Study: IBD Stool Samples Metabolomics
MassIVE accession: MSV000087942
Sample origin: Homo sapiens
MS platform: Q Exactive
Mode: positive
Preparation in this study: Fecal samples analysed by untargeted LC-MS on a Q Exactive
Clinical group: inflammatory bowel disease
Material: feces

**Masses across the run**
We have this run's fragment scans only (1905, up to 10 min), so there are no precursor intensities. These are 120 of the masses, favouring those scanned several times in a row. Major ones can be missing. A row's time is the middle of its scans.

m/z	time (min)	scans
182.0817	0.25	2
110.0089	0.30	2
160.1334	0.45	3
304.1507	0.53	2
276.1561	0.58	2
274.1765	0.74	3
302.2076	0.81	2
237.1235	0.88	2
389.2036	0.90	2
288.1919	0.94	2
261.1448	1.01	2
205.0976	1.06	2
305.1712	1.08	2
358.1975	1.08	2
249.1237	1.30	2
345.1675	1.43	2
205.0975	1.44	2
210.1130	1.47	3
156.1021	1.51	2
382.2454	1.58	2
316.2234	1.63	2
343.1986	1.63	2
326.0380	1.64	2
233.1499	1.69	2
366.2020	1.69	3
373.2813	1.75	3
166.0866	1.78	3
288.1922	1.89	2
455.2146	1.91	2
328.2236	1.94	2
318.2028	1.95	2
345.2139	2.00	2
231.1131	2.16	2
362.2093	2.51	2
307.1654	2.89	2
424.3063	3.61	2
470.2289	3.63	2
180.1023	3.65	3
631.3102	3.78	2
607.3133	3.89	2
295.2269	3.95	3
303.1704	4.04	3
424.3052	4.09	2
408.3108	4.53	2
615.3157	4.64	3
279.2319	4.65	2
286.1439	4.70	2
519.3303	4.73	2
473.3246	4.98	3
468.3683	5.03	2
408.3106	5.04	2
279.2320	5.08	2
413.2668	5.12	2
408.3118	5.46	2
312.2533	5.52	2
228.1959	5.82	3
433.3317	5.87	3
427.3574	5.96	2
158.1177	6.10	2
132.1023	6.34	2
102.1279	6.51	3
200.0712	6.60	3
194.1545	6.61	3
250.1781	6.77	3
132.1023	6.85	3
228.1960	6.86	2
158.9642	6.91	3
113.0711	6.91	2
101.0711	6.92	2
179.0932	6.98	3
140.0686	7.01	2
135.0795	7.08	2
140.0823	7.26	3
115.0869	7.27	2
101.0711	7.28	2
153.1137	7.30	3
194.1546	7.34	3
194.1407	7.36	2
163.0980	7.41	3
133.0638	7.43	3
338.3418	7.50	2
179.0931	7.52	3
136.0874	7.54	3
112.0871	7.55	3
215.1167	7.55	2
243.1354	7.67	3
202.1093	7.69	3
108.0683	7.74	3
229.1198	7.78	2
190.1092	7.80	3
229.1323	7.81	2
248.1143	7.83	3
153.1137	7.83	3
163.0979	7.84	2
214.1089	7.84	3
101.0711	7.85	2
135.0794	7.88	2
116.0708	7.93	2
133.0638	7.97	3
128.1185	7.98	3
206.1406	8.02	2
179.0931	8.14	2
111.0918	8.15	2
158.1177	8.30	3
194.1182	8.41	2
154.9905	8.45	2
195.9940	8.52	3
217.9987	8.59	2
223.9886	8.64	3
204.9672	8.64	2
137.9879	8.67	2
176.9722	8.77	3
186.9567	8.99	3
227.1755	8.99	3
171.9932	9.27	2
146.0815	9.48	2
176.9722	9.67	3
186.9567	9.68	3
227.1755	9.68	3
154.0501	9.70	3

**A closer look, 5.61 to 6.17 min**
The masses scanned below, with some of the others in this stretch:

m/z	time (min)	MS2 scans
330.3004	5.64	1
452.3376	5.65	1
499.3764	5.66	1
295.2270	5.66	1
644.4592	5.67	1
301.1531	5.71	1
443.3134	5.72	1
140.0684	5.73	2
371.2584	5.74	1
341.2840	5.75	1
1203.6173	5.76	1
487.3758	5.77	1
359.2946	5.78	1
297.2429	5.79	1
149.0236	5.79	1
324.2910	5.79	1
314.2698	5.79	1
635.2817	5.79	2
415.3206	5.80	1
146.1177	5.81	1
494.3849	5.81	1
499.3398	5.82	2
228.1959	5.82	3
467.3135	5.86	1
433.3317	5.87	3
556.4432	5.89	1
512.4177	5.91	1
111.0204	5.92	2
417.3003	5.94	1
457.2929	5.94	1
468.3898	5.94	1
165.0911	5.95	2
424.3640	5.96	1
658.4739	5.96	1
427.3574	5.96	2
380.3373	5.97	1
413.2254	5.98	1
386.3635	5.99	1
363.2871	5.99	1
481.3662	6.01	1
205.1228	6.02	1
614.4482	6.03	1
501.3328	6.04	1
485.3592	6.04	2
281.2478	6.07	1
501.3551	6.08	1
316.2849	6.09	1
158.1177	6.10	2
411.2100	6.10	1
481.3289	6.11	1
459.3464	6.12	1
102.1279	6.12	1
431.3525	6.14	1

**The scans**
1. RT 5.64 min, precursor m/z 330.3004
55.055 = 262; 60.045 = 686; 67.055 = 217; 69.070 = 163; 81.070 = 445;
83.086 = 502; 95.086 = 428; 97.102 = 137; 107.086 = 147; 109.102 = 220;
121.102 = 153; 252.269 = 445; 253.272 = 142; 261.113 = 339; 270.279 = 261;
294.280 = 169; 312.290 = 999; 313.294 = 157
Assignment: Likely formula C19H39NO3 ([M+H]+, ion C19H40NO3+).
Peaks:
55.055 C4H7+
60.045 C2H6NO+
67.055 C5H7+
69.070 C5H9+
81.070 C6H9+
83.086 C6H11+
95.086 C7H11+
97.102 C7H13+
107.086 C8H11+
109.102 C8H13+
121.102 C9H13+
252.269 C17H34N+
270.279 C17H36NO+
294.280 C19H36NO+
312.290 C19H38NO2+

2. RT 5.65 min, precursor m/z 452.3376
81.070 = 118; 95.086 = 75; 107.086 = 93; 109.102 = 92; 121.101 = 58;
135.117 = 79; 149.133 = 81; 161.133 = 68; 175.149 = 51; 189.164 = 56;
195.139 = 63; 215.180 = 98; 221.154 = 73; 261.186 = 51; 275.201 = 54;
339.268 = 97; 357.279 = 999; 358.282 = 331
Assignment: Likely formula C26H42O5 ([M+NH4]+, ion C26H46NO5+).
Structure candidates for C26H42O5 [M+NH4]+, most likely first:
CC(=O)OC1CCC2(C)C(CCC3C2CC(O)C2(C)C(C(C)CCC(=O)O)CCC32)C1 25%
CC(=O)OC1CCC2(C)C(C1)CC(O)C1C2CCC2(C)C(C(C)CCC(=O)O)CCC12 13%
CC(=O)OC1CC2CC(O)CCC2(C)C2CCC3(C)C(C(C)CCC(=O)O)CCC3C12 13%
CC(=O)OC1CC2C(CCC3CC(O)CCC32C)C2CCC(C(C)CCC(=O)O)C12C 7%
something else 42%
Peaks:
81.070 C6H9+
95.086 C7H11+
107.086 C8H11+
109.102 C8H13+
121.101 C9H13+
135.117 C10H15+
149.133 C11H17+
161.133 C12H17+
175.149 C13H19+
189.164 C14H21+
195.139 C12H19O2+
215.180 C16H23+
221.154 C14H21O2+
261.186 C17H25O2+
275.201 C18H27O2+
339.268 C24H35O+
357.279 C24H37O2+

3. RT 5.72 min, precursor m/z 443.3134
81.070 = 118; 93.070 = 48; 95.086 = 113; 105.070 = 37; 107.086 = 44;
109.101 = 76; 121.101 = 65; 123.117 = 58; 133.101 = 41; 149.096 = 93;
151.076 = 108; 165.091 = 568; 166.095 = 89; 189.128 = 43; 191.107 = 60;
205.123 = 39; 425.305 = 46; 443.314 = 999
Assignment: Tentative formulas, best first: C26H44NaO4+, score 0.26. By mass alone: 151.076 C9H11O2+, 149.096 C10H13O+, 133.101 C10H13+, 123.117 C9H15+, 121.101 C9H13+, 109.101 C8H13+, 107.086 C8H11+, 105.070 C8H9+, 95.086 C7H11+, 93.070 C7H9+, 81.070 C6H9+.

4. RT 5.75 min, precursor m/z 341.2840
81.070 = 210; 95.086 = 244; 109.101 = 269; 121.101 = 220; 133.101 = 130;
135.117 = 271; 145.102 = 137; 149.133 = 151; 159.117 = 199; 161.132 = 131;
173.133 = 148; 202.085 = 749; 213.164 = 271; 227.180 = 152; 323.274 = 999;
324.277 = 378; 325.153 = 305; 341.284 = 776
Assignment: Composition C24H37O+; not identified further.
Structure candidates, most likely first:
CC(CCC=O)C1CCC2C3CCC4CC(O)CCC4(C)C3=CCC12C as [M+H-H2O]+ 4%
CC(=O)CCCC1CCC2C3CC=C4CC(O)CCC4(C)C3CCC12C as [M+H-H2O]+ 3%
Lithocholic acid, CC(CCC(=O)O)C1CCC2C3CCC4CC(O)CCC4(C)C3CCC12C as [M+H-2H2O]+ 3%
something else 90%
Peaks:
81.070 C6H9+
95.086 C7H11+
109.101 C8H13+
121.101 C9H13+
133.101 C10H13+
135.117 C10H15+
145.102 C11H13+
149.133 C11H17+
159.117 C12H15+
161.132 C12H17+
173.133 C13H17+
213.164 C16H21+
227.180 C17H23+
323.274 C24H35+
341.284 precursor

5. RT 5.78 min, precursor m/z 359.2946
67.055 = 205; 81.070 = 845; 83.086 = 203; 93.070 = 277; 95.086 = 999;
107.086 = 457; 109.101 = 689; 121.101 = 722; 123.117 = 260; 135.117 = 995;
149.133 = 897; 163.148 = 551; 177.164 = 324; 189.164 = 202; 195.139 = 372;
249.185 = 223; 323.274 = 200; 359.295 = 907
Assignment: [M+H-H2O]+, C24H40O3, CC(CCC(=O)O)C1CCC2C3CCC4CC(O)CCC4(C)C3CCC12C, Lithocholic acid [level 2] Isomers are not excluded.
Peaks:
67.055 C5H7+
81.070 C6H9+
83.086 C6H11+
93.070 C7H9+
95.086 C7H11+
107.086 C8H11+
109.101 C8H13+
121.101 C9H13+
123.117 C9H15+
135.117 C10H15+
149.133 C11H17+
163.148 C12H19+
177.164 C13H21+
189.164 C14H21+
195.139 C12H19O2+
249.185 C16H25O2+
323.274 C24H35+
359.295 precursor

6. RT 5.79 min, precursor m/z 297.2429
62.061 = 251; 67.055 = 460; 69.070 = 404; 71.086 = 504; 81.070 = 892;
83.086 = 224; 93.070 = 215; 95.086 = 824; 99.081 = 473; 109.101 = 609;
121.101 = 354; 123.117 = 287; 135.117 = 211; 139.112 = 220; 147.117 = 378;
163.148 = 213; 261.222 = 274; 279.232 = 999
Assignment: Composition C18H33O3+; not identified further.
Peaks:
67.055 C5H7+
69.070 C5H9+
71.086 C5H11+
81.070 C6H9+
83.086 C6H11+
93.070 C7H9+
95.086 C7H11+
99.081 C6H11O+
109.101 C8H13+
121.101 C9H13+
123.117 C9H15+
135.117 C10H15+
139.112 C9H15O+
147.117 C11H15+
163.148 C12H19+
261.222 C18H29O+
279.232 C18H31O2+

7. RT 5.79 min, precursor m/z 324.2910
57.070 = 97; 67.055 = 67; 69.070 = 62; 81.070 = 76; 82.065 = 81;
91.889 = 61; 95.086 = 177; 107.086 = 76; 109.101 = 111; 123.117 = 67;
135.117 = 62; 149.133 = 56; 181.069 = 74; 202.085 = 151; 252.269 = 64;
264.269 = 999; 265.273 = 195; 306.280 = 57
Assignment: Composition C20H38NO2+; not identified further.
Peaks:
57.070 C4H9+
67.055 C5H7+
69.070 C5H9+
81.070 C6H9+
82.065 C5H8N+
95.086 C7H11+
107.086 C8H11+
109.101 C8H13+
123.117 C9H15+
135.117 C10H15+
149.133 C11H17+
252.269 C17H34N+
264.269 C18H34N+
306.280 C20H36NO+

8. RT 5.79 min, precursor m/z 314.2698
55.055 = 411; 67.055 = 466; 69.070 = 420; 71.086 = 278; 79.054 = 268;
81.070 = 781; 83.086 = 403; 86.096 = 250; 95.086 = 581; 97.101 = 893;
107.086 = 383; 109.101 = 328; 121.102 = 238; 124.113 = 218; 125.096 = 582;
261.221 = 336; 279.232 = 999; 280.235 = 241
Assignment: Composition C18H36NO3+; not identified further.
Peaks:
55.055 C4H7+
67.055 C5H7+
69.070 C5H9+
71.086 C5H11+
79.054 C6H7+
81.070 C6H9+
83.086 C6H11+
95.086 C7H11+
97.101 C7H13+
107.086 C8H11+
109.101 C8H13+
121.102 C9H13+
125.096 C8H13O+
261.221 C18H29O+
279.232 C18H31O2+

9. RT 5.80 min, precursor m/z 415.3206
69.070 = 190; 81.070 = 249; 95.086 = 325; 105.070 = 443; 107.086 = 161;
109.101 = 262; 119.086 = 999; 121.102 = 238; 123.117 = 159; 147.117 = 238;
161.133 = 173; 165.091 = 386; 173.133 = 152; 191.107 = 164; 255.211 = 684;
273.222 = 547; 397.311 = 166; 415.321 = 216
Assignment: Composition C27H43O3+; not identified further.
Peaks:
69.070 C5H9+
81.070 C6H9+
95.086 C7H11+
105.070 C8H9+
107.086 C8H11+
109.101 C8H13+
119.086 C9H11+
121.102 C9H13+
123.117 C9H15+
147.117 C11H15+
161.133 C12H17+
165.091 C10H13O2+
173.133 C13H17+
191.107 C12H15O2+
255.211 C19H27+
273.222 C19H29O+
397.311 C27H41O2+
415.321 precursor

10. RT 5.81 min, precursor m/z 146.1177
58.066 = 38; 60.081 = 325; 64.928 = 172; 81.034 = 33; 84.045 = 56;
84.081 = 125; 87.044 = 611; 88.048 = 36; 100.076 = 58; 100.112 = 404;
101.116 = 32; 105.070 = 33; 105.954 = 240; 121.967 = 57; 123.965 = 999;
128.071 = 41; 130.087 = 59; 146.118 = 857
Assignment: Composition C7H16NO2+; not identified further.
Peaks:
60.081 C3H10N+
84.045 C4H6NO+
84.081 C5H10N+
87.044 C4H7O2+
100.076 C5H10NO+
100.112 C6H14N+
130.087 C6H12NO2+
146.118 precursor

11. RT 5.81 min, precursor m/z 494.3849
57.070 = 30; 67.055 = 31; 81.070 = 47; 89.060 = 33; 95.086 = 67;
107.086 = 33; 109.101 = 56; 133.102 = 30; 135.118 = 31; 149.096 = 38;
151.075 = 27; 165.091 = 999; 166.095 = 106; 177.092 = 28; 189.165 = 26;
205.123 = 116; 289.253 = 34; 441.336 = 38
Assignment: Likely formula C29H48O5 ([M+NH4]+, ion C29H52NO5+).
Structure candidates for C29H48O5 [M+NH4]+, most likely first:
Cc1c(C)c2c(c(C)c1O)CCC(C)(CCCC(C)CCCC(C)(O)CCCC(C)C(=O)O)O2 (in silico) 16%
something else 84%
Peaks:
81.070 C6H9+
95.086 C7H11+
109.101 C8H13+
165.091 C10H13O2+
205.123 C13H17O2+

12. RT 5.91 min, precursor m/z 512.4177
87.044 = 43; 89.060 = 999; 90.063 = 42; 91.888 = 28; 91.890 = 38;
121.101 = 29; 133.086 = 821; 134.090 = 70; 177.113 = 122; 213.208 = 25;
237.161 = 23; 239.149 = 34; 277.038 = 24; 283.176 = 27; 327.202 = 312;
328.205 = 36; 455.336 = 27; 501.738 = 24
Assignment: Likely formula C26H54O8 ([M+NH4]+, ion C26H58NO8+). Likely class: Organooxygen compounds.
Peaks:
87.044 C4H7O2+
89.060 C4H9O2+
133.086 C6H13O3+
177.113 C8H17O4+
327.202 C14H31O8+

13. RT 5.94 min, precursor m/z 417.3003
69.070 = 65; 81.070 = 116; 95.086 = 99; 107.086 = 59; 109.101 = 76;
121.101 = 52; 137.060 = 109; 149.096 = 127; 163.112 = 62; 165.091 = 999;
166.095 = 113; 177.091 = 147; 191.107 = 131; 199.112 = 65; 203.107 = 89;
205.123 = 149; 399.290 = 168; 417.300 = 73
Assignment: Composition C26H41O4+; not identified further.
Peaks:
69.070 C5H9+
81.070 C6H9+
95.086 C7H11+
107.086 C8H11+
109.101 C8H13+
121.101 C9H13+
137.060 C8H9O2+
149.096 C10H13O+
163.112 C11H15O+
165.091 C10H13O2+
177.091 C11H13O2+
191.107 C12H15O2+
199.112 C14H15O+
203.107 C13H15O2+
205.123 C13H17O2+
399.290 C26H39O3+
417.300 precursor

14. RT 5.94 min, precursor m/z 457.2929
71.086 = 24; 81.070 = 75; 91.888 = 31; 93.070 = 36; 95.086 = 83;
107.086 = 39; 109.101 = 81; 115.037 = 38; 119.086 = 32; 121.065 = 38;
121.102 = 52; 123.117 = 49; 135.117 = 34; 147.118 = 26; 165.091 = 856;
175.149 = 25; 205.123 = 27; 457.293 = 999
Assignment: Likely formula C26H42O5 ([M+Na]+, ion C26H42NaO5+).
Peaks:
81.070 C6H9+
93.070 C7H9+
95.086 C7H11+
107.086 C8H11+
109.101 C8H13+
115.037 C3H8NaO3+
121.065 C8H9O+
121.102 C9H13+
123.117 C9H15+
165.091 C10H13O2+
457.293 precursor

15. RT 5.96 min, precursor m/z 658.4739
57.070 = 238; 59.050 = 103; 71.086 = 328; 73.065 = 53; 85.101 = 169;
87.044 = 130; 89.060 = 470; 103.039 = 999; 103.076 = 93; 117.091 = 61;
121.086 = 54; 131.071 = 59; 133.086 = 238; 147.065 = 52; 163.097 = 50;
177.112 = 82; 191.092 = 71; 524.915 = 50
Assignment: [M+NH4]+ of C32H64O12; a weak lead is CCCCCCCCCCCCOCCOCCOCCOCCOCCOCCOCCOCCOCCOCC(=O)O or something close to it. Likely class: Carboxylic acids and derivatives.
Peaks:
57.070 C4H9+
59.050 C3H7O+
71.086 C5H11+
73.065 C4H9O+
85.101 C6H13+
87.044 C4H7O2+
89.060 C4H9O2+
103.039 C4H7O3+
103.076 C5H11O2+
117.091 C6H13O2+
121.086 C5H13O3+
131.071 C6H11O3+
133.086 C6H13O3+
147.065 C6H11O4+
163.097 C7H15O4+
177.112 C8H17O4+
191.092 C8H15O5+

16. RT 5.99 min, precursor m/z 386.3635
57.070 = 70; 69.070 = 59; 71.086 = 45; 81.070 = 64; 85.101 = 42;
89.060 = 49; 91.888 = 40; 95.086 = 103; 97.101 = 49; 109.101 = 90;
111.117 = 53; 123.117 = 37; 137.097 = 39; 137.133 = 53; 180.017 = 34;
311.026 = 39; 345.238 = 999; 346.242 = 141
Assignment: By mass alone: 137.133 C10H17+, 111.117 C8H15+, 109.101 C8H13+, 95.086 C7H11+, 81.070 C6H9+, 69.070 C5H9+, 57.070 C4H9+.

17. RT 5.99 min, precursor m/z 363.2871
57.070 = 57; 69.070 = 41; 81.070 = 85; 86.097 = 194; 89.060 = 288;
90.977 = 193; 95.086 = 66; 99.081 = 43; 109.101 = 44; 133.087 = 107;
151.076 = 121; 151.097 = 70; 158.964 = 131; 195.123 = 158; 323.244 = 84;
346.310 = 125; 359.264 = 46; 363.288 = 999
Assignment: By mass alone: 151.097 C6H15O4+, 133.087 C6H13O3+, 109.101 C8H13+, 99.081 C6H11O+, 95.086 C7H11+, 89.060 C4H9O2+, 86.097 C5H12N+, 81.070 C6H9+, 69.070 C5H9+, 57.070 C4H9+. Often a marker: 133.087 (polyethylene glycol unit), 89.060 (polyethylene glycol unit), 86.097 (leucine or isoleucine immonium); isomers are possible.

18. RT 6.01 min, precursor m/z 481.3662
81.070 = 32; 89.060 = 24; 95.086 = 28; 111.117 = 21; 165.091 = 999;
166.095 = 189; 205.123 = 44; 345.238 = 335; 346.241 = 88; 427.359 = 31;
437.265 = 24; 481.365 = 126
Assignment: Tentative composition C30H50NaO3+.
Structure candidates for C30H50O3 [M+Na]+, most likely first:
CC(=O)C(C)CCCC(C)CCCC(C)CCCC1(C)CCc2c(C)c(O)c(C)c(C)c2O1 24%
CC(=O)Oc1c(C)c(C)c2c(c1C)CCC(CCCC(C)CCCC(C)CCCC(C)C)O2 9%
CC(=O)Oc1cc2c(c(C)c1C)OC(C)(CCCC(C)CCCC(C)CCCC(C)C)CC2 7%
Cc1c(C)c2c(c(C)c1O)CCC(C)(C(=O)CCCC(C)CCCC(C)CCCC(C)C)O2 (in silico) 3%
something else 57%
Peaks:
165.091 C10H13O2+
205.123 C13H17O2+
481.365 precursor

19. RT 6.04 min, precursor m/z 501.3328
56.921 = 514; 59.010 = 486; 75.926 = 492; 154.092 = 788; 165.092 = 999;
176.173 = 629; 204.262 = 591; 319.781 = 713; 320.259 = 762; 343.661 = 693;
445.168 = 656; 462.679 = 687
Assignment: Tentative composition C29H45N2O5+.

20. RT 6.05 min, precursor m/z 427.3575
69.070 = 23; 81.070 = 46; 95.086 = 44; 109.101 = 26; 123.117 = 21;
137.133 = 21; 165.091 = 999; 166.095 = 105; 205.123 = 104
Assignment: Composition C29H47O2+; not identified further. Likely class: Prenol lipids.
Peaks:
81.070 C6H9+
95.086 C7H11+
165.091 C10H13O2+
205.123 C13H17O2+

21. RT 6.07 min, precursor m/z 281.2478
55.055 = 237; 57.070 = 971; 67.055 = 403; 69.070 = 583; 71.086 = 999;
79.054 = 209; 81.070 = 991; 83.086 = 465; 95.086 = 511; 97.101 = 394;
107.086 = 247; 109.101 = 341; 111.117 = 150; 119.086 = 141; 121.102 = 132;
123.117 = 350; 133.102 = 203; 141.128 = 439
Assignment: Composition C18H33O2+; not identified further.
Peaks:
55.055 C4H7+
57.070 C4H9+
67.055 C5H7+
69.070 C5H9+
71.086 C5H11+
79.054 C6H7+
81.070 C6H9+
83.086 C6H11+
95.086 C7H11+
97.101 C7H13+
107.086 C8H11+
109.101 C8H13+
111.117 C8H15+
119.086 C9H11+
121.102 C9H13+
123.117 C9H15+
133.102 C10H13+
141.128 C9H17O+

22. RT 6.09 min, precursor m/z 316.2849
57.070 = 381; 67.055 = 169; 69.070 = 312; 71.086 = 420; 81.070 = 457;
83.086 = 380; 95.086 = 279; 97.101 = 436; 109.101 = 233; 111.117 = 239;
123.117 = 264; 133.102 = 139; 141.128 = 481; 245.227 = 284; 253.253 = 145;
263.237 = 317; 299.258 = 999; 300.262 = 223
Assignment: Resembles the [M+NH4]+ spectrum of Neodihydroprotolichesterinic acid (CC1C(=O)OC(CCCCCCCCCC(C)(C)C)C1C(=O)O, m/z 344.2795); the precursor differs by -CO. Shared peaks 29, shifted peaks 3. Likely C18H34O3, observed as [M+NH4]+. The scaffold is a hypothesis.
Peaks:
57.070 C4H9+
67.055 C5H7+
69.070 C5H9+
71.086 C5H11+
81.070 C6H9+
83.086 C6H11+
95.086 C7H11+
97.101 C7H13+
109.101 C8H13+
111.117 C8H15+
123.117 C9H15+
133.102 C10H13+
245.227 C18H29+
253.253 C17H33O+
263.237 C18H31O+
299.258 C18H35O3+

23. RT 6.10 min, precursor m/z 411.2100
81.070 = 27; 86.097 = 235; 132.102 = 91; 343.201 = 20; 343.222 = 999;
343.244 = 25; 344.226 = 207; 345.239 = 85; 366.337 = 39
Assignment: Tentative formulas, best first: C18H32N2NaO7+, score 0.09. By mass alone: 132.102 C6H14NO2+, 86.097 C5H12N+. Often a marker: 86.097 (leucine or isoleucine immonium); isomers are possible.

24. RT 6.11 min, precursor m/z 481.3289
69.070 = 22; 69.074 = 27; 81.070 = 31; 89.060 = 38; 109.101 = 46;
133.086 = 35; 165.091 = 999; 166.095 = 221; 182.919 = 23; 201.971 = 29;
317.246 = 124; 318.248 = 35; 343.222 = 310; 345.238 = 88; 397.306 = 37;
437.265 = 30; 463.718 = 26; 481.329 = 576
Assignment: Tentative composition C29H46NaO4+.
Peaks:
109.101 C8H13+
165.091 C10H13O2+
317.246 C19H34NaO2+
481.329 precursor

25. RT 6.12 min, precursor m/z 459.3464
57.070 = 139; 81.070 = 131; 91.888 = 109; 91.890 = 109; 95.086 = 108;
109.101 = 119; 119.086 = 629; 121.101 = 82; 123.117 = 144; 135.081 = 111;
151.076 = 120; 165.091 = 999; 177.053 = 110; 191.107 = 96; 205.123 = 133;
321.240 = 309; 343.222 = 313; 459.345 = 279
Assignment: Likely formula C29H46O4 ([M+H]+, ion C29H47O4+). This scan alone may not settle the call.
Structure candidates for C29H46O4 [M+H]+, most likely first:
CC(=CCCC(C)CCCC(C)CCCC1(C)CCc2c(C)c(O)c(C)c(C)c2O1)C(=O)O (in silico) 9%
Cc1c(C)c2c(c(C=O)c1O)CCC(C)(C(=O)CCC(C)CCCC(C)CCCC(C)C)O2 3%
something else 88%
Peaks:
57.070 C4H9+
81.070 C6H9+
95.086 C7H11+
109.101 C8H13+
119.086 C9H11+
121.101 C9H13+
123.117 C9H15+
135.081 C9H11O+
151.076 C9H11O2+
165.091 C10H13O2+
191.107 C12H15O2+
205.123 C13H17O2+
459.345 precursor

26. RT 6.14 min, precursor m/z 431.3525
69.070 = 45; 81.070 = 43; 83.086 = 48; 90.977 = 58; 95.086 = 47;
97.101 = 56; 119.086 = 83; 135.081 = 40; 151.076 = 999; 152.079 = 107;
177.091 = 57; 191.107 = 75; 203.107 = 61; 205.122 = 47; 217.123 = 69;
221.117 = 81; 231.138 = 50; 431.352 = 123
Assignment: Composition C28H47O3+; not identified further.
Peaks:
69.070 C5H9+
81.070 C6H9+
83.086 C6H11+
95.086 C7H11+
97.101 C7H13+
119.086 C9H11+
135.081 C9H11O+
151.076 C9H11O2+
177.091 C11H13O2+
191.107 C12H15O2+
203.107 C13H15O2+
205.122 C13H17O2+
217.123 C14H17O2+
221.117 C13H17O3+
231.138 C15H19O2+
431.352 precursor

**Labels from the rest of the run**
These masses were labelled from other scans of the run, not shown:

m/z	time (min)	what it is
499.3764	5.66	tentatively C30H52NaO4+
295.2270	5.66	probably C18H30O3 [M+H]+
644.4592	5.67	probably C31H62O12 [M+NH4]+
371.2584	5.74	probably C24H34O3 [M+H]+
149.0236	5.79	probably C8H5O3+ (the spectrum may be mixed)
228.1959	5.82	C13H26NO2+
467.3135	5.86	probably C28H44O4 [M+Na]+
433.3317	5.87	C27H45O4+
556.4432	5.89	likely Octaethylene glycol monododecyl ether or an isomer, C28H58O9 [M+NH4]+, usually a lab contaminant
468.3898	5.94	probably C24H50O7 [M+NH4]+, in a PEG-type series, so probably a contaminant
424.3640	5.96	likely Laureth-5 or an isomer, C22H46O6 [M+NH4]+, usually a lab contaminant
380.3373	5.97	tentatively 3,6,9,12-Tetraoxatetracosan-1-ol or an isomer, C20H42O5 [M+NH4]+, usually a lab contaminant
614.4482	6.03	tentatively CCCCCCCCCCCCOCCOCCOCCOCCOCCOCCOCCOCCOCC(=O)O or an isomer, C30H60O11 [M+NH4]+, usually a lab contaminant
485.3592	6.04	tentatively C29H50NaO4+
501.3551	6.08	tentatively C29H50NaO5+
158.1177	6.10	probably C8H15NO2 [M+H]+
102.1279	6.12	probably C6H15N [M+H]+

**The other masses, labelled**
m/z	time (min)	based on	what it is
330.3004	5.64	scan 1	probably C19H39NO3 [M+H]+
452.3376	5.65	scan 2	probably C26H42O5 [M+NH4]+
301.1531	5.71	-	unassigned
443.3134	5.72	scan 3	unassigned
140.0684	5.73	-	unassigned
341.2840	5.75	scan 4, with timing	probably [M+H-2H2O]+ of the molecule that gives 359.2946 (putatively Lithocholic acid)
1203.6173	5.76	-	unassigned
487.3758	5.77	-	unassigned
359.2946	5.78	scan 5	putatively Lithocholic acid, C24H40O3 [M+H-H2O]+
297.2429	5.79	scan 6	C18H33O3+
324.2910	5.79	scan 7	C20H38NO2+
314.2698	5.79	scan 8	C18H36NO3+
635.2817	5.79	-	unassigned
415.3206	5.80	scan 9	C27H43O3+
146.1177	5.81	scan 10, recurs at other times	C7H16NO2+ (perhaps background, or a peak's tail)
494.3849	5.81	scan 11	probably C29H48O5 [M+NH4]+
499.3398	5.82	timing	probably [M+Na]+ of the molecule that gives 494.3849 (C29H48O5)
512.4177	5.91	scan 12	probably C26H54O8 [M+NH4]+, in a PEG-type series, so probably a contaminant
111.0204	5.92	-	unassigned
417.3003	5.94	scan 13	C26H41O4+
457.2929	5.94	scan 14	probably C26H42O5 [M+Na]+
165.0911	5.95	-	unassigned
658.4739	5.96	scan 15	tentatively CCCCCCCCCCCCOCCOCCOCCOCCOCCOCCOCCOCCOCCOCC(=O)O or an isomer, C32H64O12 [M+NH4]+, usually a lab contaminant
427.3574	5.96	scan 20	C29H47O2+
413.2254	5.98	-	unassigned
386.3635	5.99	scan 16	unassigned
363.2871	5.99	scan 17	unassigned
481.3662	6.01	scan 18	tentatively C30H50NaO3+
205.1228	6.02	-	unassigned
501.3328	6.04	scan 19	tentatively C29H45N2O5+
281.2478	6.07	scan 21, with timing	probably [M+H-H2O]+ of the molecule that gives 316.2849 (C18H34O3)
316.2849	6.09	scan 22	probably C18H34O3 [M+NH4]+
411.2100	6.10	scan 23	unassigned
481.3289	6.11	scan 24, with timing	probably [M+Na]+ of the molecule that gives 459.3464 (C29H46O4)
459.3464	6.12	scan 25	probably C29H46O4 [M+H]+
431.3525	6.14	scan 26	C28H47O3+

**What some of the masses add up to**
- At 5.78 min, 2 masses probably come from one molecule, putatively Lithocholic acid (C24H40O3): 359.2946 [M+H-H2O]+ and 341.2840 [M+H-2H2O]+.
- At 5.81 min, 2 masses probably come from one molecule, C29H48O5: 494.3849 [M+NH4]+ and 499.3398 [M+Na]+.
- At 6.09 min, 2 masses probably come from one molecule, C18H34O3: 316.2849 [M+NH4]+ and 281.2478 [M+H-H2O]+.
- At 6.12 min, 2 masses probably come from one molecule, C29H46O4: 459.3464 [M+H]+ and 481.3289 [M+Na]+.